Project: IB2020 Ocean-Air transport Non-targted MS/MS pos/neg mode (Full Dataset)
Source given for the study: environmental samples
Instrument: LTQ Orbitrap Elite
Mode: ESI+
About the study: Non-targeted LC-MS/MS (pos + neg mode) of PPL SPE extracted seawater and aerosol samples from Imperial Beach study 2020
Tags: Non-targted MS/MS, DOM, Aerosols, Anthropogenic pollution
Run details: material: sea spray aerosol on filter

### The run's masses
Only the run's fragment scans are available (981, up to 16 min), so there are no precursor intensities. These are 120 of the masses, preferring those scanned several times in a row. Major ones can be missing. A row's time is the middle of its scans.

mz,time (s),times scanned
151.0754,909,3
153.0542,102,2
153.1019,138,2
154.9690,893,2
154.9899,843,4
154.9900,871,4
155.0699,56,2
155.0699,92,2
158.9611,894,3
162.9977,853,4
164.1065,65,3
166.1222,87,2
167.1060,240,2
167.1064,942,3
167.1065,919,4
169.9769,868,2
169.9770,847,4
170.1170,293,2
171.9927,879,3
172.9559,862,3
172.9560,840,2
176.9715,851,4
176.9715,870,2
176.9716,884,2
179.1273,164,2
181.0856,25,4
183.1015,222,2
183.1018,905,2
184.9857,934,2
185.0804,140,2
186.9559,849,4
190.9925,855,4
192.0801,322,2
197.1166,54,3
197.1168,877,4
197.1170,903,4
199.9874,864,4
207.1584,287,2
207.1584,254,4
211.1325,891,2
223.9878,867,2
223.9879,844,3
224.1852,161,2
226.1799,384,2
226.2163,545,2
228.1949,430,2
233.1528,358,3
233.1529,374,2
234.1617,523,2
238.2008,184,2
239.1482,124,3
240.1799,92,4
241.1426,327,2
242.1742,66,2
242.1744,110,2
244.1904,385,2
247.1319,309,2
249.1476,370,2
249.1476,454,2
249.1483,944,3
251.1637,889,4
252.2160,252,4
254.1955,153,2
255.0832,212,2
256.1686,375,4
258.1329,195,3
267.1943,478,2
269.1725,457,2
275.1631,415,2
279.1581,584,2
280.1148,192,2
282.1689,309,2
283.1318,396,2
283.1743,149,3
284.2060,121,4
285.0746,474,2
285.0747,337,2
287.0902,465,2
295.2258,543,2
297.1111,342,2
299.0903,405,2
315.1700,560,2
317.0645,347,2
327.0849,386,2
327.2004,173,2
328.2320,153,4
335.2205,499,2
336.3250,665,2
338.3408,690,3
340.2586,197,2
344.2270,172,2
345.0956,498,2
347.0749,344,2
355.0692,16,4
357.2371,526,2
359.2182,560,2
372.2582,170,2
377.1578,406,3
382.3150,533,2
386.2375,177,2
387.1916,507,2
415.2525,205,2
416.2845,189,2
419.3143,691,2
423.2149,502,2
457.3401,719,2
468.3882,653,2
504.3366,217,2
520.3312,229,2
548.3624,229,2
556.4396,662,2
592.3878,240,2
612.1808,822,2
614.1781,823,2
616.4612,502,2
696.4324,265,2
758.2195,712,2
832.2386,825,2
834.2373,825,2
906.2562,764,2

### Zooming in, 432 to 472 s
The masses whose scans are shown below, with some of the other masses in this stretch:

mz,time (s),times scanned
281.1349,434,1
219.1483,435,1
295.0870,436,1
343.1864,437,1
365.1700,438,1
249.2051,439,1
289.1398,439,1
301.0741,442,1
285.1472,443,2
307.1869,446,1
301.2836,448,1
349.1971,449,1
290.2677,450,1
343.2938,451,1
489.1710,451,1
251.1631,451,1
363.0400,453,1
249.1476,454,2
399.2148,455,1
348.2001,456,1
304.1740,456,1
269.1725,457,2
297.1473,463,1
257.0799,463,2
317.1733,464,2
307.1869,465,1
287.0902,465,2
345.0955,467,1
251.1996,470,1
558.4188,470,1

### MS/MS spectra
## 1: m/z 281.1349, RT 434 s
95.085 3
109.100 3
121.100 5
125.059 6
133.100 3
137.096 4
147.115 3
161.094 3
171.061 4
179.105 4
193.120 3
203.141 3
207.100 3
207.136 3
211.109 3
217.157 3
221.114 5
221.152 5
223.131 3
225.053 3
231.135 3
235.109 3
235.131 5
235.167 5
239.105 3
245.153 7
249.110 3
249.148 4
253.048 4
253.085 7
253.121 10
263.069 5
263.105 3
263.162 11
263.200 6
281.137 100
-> Precursor loses C2H4O2 to 221.114. Small ions: 137.096 C9H13O+, 125.059 C7H9O2+. Formula: undetermined. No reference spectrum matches.

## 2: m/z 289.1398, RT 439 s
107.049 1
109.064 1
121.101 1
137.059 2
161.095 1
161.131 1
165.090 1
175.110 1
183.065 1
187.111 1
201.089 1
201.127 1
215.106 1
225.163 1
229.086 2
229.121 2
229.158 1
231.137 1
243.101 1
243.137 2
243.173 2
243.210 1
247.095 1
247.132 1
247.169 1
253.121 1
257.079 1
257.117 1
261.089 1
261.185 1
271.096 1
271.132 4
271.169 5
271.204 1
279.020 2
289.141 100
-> Ion formula C15H22NaO4+; adduct and structure open. Another ion of the same compound would help confirm this.

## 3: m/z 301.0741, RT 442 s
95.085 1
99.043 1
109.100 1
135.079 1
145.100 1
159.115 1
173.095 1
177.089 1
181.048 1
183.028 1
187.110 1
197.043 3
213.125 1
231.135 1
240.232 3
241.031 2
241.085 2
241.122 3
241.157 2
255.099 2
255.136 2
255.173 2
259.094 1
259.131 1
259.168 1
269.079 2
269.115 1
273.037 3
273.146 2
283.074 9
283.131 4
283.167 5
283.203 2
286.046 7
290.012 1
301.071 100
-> Small ions: 145.100 C11H13+, 109.100 C8H13+, 95.085 C7H11+. Formula: undetermined. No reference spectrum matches.

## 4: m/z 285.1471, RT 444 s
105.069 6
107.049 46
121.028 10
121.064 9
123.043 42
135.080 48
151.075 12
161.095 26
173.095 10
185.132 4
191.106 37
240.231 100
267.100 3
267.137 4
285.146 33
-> Ion C18H21O3+, likely [M+H]+ of C18H20O3; structure open.
Peak assignments: 105.069 C8H9+ loss of C10H12O3 | 107.049 C7H7O+ loss of C11H14O2 | 121.028 C7H5O2+ loss of C11H16O | 121.064 C8H9O+ loss of C10H12O2 | 123.043 C7H7O2+ loss of C11H14O | 135.080 C9H11O+ loss of C9H10O2 | 151.075 C9H11O2+ loss of C9H10O | 161.095 C11H13O+ loss of C7H8O2 | 173.095 C12H13O+ loss of C6H8O2 | 185.132 C14H17+ loss of C4H4O3 | 191.106 C12H15O2+ loss of C6H6O | 285.146 C18H21O3+ (precursor)
Chance of each structure for C18H20O3 [M+H]+: Meso-3,3'-Didemethoxynectandrin B, CC1C(c2ccc(O)cc2)OC(c2ccc(O)cc2)C1C 43% | 4-[2-[4-(oxiran-2-ylmethoxy)phenyl]propan-2-yl]phenol, CC(C)(c1ccc(O)cc1)c1ccc(OCC2CO2)cc1 5% | none of these 52%

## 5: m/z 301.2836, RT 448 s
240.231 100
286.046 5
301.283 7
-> Ion C17H37N2O2+, likely [M+H]+ of C17H36N2O2; structure open.
Peak assignments: 240.231 C15H30NO+ loss of C2H7NO | 301.283 C17H37N2O2+ (precursor)
Chance of each structure for C17H36N2O2 [M+H]+: lauramidopropyl dimethylamine oxide, CCCCCCCCCCCC(=O)NCCC[N+](C)(C)[O-] 49% | none of these 51%

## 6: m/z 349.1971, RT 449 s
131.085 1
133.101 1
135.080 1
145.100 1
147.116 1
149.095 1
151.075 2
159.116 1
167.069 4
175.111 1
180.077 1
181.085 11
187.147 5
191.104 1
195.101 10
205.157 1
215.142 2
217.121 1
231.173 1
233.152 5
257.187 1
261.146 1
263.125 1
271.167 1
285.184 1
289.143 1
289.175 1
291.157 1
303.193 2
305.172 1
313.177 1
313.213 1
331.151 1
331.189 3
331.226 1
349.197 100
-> Precursor loses CH2O2 to 303.193. Small ions: 159.116 C12H15+, 151.075 C9H11O2+, 145.100 C11H13+, 135.080 C9H11O+, 133.101 C10H13+, 131.085 C10H11+. Formula candidates: C18H30NaO5+ 0.21. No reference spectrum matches.

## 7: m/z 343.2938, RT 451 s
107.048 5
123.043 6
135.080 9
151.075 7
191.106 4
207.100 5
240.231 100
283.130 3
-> Ion formula probably C19H39N2O3+. Likely class: Carboxylic acids and derivatives.
Peak assignments: 107.048 C7H7O+ | 123.043 C7H7O2+ | 135.080 C9H11O+ | 151.075 C9H11O2+ | 240.231 C15H30NO+ loss of C4H9NO2

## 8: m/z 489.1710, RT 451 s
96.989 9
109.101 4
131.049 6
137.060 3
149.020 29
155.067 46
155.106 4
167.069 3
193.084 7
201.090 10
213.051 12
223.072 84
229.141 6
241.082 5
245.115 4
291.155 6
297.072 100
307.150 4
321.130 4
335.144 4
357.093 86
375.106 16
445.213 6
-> Formula candidates: C23H30NaO10+ 0.29. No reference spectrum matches.

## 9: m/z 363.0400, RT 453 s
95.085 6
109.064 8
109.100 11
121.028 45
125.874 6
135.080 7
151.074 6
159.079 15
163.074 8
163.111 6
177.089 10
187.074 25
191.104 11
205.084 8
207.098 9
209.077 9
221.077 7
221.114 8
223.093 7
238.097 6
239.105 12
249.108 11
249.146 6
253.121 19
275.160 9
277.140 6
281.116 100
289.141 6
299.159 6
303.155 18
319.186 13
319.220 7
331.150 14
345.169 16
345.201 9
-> Small ions: 135.080 C9H11O+, 121.028 C7H5O2+, 109.064 C7H9O+. Formula: undetermined. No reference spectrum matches.

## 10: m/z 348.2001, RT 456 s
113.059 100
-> Ion formula probably C16H30NO7+. This scan alone may not settle the call.
Peak assignments: 113.059 C6H9O2+

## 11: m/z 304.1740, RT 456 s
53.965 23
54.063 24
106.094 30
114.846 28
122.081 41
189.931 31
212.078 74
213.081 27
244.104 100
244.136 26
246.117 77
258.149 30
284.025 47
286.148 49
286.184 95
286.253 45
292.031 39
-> Ion formula probably C14H26NO6+. This scan alone may not settle the call.

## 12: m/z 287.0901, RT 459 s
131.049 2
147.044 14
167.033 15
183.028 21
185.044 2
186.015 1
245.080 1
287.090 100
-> [M+H]+ of C16H14O5; best candidate, uncertain: Sakuranetin, COc1cc(O)c2c(c1)OC(c1ccc(O)cc1)CC2=O. Likely class: Flavonoids.
Peak assignments: 131.049 C9H7O+ loss of C7H8O4 | 147.044 C9H7O2+ loss of C7H8O3 | 167.033 C8H7O4+ loss of C8H8O | 183.028 C8H7O5+ loss of C8H8 | 185.044 C8H9O5+ loss of C8H6 | 287.090 C16H15O5+ (precursor)
Chance of each structure for C16H14O5 [M+H]+: Sakuranetin, COc1cc(O)c2c(c1)OC(c1ccc(O)cc1)CC2=O 67% | none of these 33%

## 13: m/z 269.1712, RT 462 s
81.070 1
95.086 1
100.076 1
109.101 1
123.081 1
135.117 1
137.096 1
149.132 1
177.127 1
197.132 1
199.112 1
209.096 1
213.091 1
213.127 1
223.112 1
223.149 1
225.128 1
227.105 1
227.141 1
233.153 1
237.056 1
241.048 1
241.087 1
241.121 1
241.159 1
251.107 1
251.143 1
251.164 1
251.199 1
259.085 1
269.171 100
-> Ion formula probably C13H26NaO4+. This spectrum alone may not be enough to confirm it.

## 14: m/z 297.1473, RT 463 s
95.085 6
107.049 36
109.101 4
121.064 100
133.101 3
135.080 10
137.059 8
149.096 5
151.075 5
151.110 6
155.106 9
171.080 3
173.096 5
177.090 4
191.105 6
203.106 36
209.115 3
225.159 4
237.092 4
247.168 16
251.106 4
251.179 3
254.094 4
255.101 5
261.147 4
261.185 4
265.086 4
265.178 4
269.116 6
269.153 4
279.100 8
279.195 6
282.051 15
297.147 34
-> Ion C19H21O3+, likely [M+H]+ of C19H20O3; structure open.
Peak assignments: 95.085 C7H11+ | 107.049 C7H7O+ loss of C12H14O2 | 121.064 C8H9O+ loss of C11H12O2 | 135.080 C9H11O+ loss of C10H10O2 | 137.059 C8H9O2+ loss of C11H12O | 149.096 C10H13O+ loss of C9H8O2 | 151.075 C9H11O2+ loss of C10H10O | 151.110 C10H15O+ loss of C9H6O2 | 155.106 C9H15O2+ loss of C10H6O | 173.096 C12H13O+ loss of C7H8O2 | 191.105 C12H15O2+ loss of C7H6O | 203.106 C13H15O2+ loss of C6H6O | 251.106 C17H15O2+ loss of C2H6O | 255.101 C16H15O3+ loss of C3H6 | 269.116 C17H17O3+ loss of C2H4 | 297.147 C19H21O3+ (precursor)

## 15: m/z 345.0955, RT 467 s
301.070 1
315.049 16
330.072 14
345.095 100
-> Ion C18H17O7+, likely [M+H]+ of C18H16O7; structure open. Likely class: Flavonoids.
Peak assignments: 315.049 C16H11O7+ loss of C2H6 | 330.072 C17H14O7+• | 345.095 C18H17O7+ (precursor)

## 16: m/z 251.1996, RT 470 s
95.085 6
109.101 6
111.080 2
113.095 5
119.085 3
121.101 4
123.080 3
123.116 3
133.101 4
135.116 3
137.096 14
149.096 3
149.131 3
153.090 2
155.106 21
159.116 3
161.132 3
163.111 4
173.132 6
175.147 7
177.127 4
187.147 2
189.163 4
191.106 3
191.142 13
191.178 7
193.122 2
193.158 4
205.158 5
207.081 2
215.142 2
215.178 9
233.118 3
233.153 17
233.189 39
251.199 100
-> Ion C16H27O2+, likely [M+H]+ of C16H26O2; structure open.
Peak assignments: 95.085 C7H11+ loss of C9H16O2 | 109.101 C8H13+ loss of C8H14O2 | 111.080 C7H11O+ loss of C9H16O | 113.095 C7H13O+ loss of C9H14O | 119.085 C9H11+ loss of C7H16O2 | 121.101 C9H13+ loss of C7H14O2 | 123.080 C8H11O+ loss of C8H16O | 123.116 C9H15+ loss of C7H12O2 | 133.101 C10H13+ loss of C6H14O2 | 135.116 C10H15+ loss of C6H12O2 | 137.096 C9H13O+ loss of C7H14O | 149.096 C10H13O+ loss of C6H14O | 149.131 C11H17+ loss of C5H10O2 | 153.090 C9H13O2+ loss of C7H14 | 155.106 C9H15O2+ loss of C7H12 | 161.132 C12H17+ loss of C4H10O2 | 163.111 C11H15O+ loss of C5H12O | 173.132 C13H17+ | 175.147 C13H19+ loss of C3H8O2 | 177.127 C12H17O+ loss of C4H10O | 187.147 C14H19+ | 189.163 C14H21+ loss of C2H6O2 | 191.142 C13H19O+ loss of C3H8O | 191.178 C14H23+ loss of C2H4O2 | 193.122 C12H17O2+ loss of C4H10 | 193.158 C13H21O+ loss of C3H6O | 205.158 C14H21O+ loss of C2H6O | 215.178 C16H23+ loss of 2 H2O | 233.189 C16H25O+ loss of H2O | 251.199 C16H27O2+ (precursor)

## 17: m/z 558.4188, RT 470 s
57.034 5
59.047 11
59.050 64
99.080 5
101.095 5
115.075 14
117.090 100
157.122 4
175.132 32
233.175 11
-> [M+NH4]+ of C27H56O10; best candidate, uncertain: PPG (9), CC(O)COC(C)COC(C)COC(C)COC(C)COC(C)COC(C)COC(C)COC(C)CO. Likely class: Organooxygen compounds.
Peak assignments: 57.034 C3H5O+ | 59.050 C3H7O+ | 99.080 C6H11O+ | 101.095 C6H13O+ | 115.075 C6H11O2+ | 117.090 C6H13O2+ | 157.122 C9H17O2+ | 175.132 C9H19O3+ | 233.175 C12H25O4+
Chance of each structure for C27H56O10 [M+NH4]+: PPG (9), CC(O)COC(C)COC(C)COC(C)COC(C)COC(C)COC(C)COC(C)COC(C)CO 70% | none of these 30%

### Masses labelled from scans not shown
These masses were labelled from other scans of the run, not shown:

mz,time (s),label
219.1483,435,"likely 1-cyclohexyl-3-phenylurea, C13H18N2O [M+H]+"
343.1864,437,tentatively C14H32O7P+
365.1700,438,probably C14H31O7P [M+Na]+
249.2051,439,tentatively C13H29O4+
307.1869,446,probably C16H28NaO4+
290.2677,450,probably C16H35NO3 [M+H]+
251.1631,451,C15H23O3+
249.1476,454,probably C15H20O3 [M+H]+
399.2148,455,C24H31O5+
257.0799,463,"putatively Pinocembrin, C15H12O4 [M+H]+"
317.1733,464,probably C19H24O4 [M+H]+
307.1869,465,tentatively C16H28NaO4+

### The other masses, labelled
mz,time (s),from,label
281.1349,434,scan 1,unknown
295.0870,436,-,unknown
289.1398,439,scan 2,probably C15H22NaO4+
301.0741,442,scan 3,unknown
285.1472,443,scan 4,probably C18H20O3 [M+H]+
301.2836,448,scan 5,probably C17H36N2O2 [M+H]+
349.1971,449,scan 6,unknown
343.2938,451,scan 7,tentatively C19H39N2O3+
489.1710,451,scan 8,unknown
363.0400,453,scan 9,unknown
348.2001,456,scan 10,tentatively C16H30NO7+
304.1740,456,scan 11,tentatively C14H26NO6+
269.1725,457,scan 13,tentatively C13H26NaO4+
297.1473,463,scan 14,probably C19H20O3 [M+H]+
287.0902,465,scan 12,"tentatively Sakuranetin, C16H14O5 [M+H]+"
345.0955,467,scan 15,probably C18H16O7 [M+H]+
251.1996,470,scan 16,probably C16H26O2 [M+H]+
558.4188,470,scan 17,"tentatively PPG (9), C27H56O10 [M+NH4]+, usually a lab contaminant"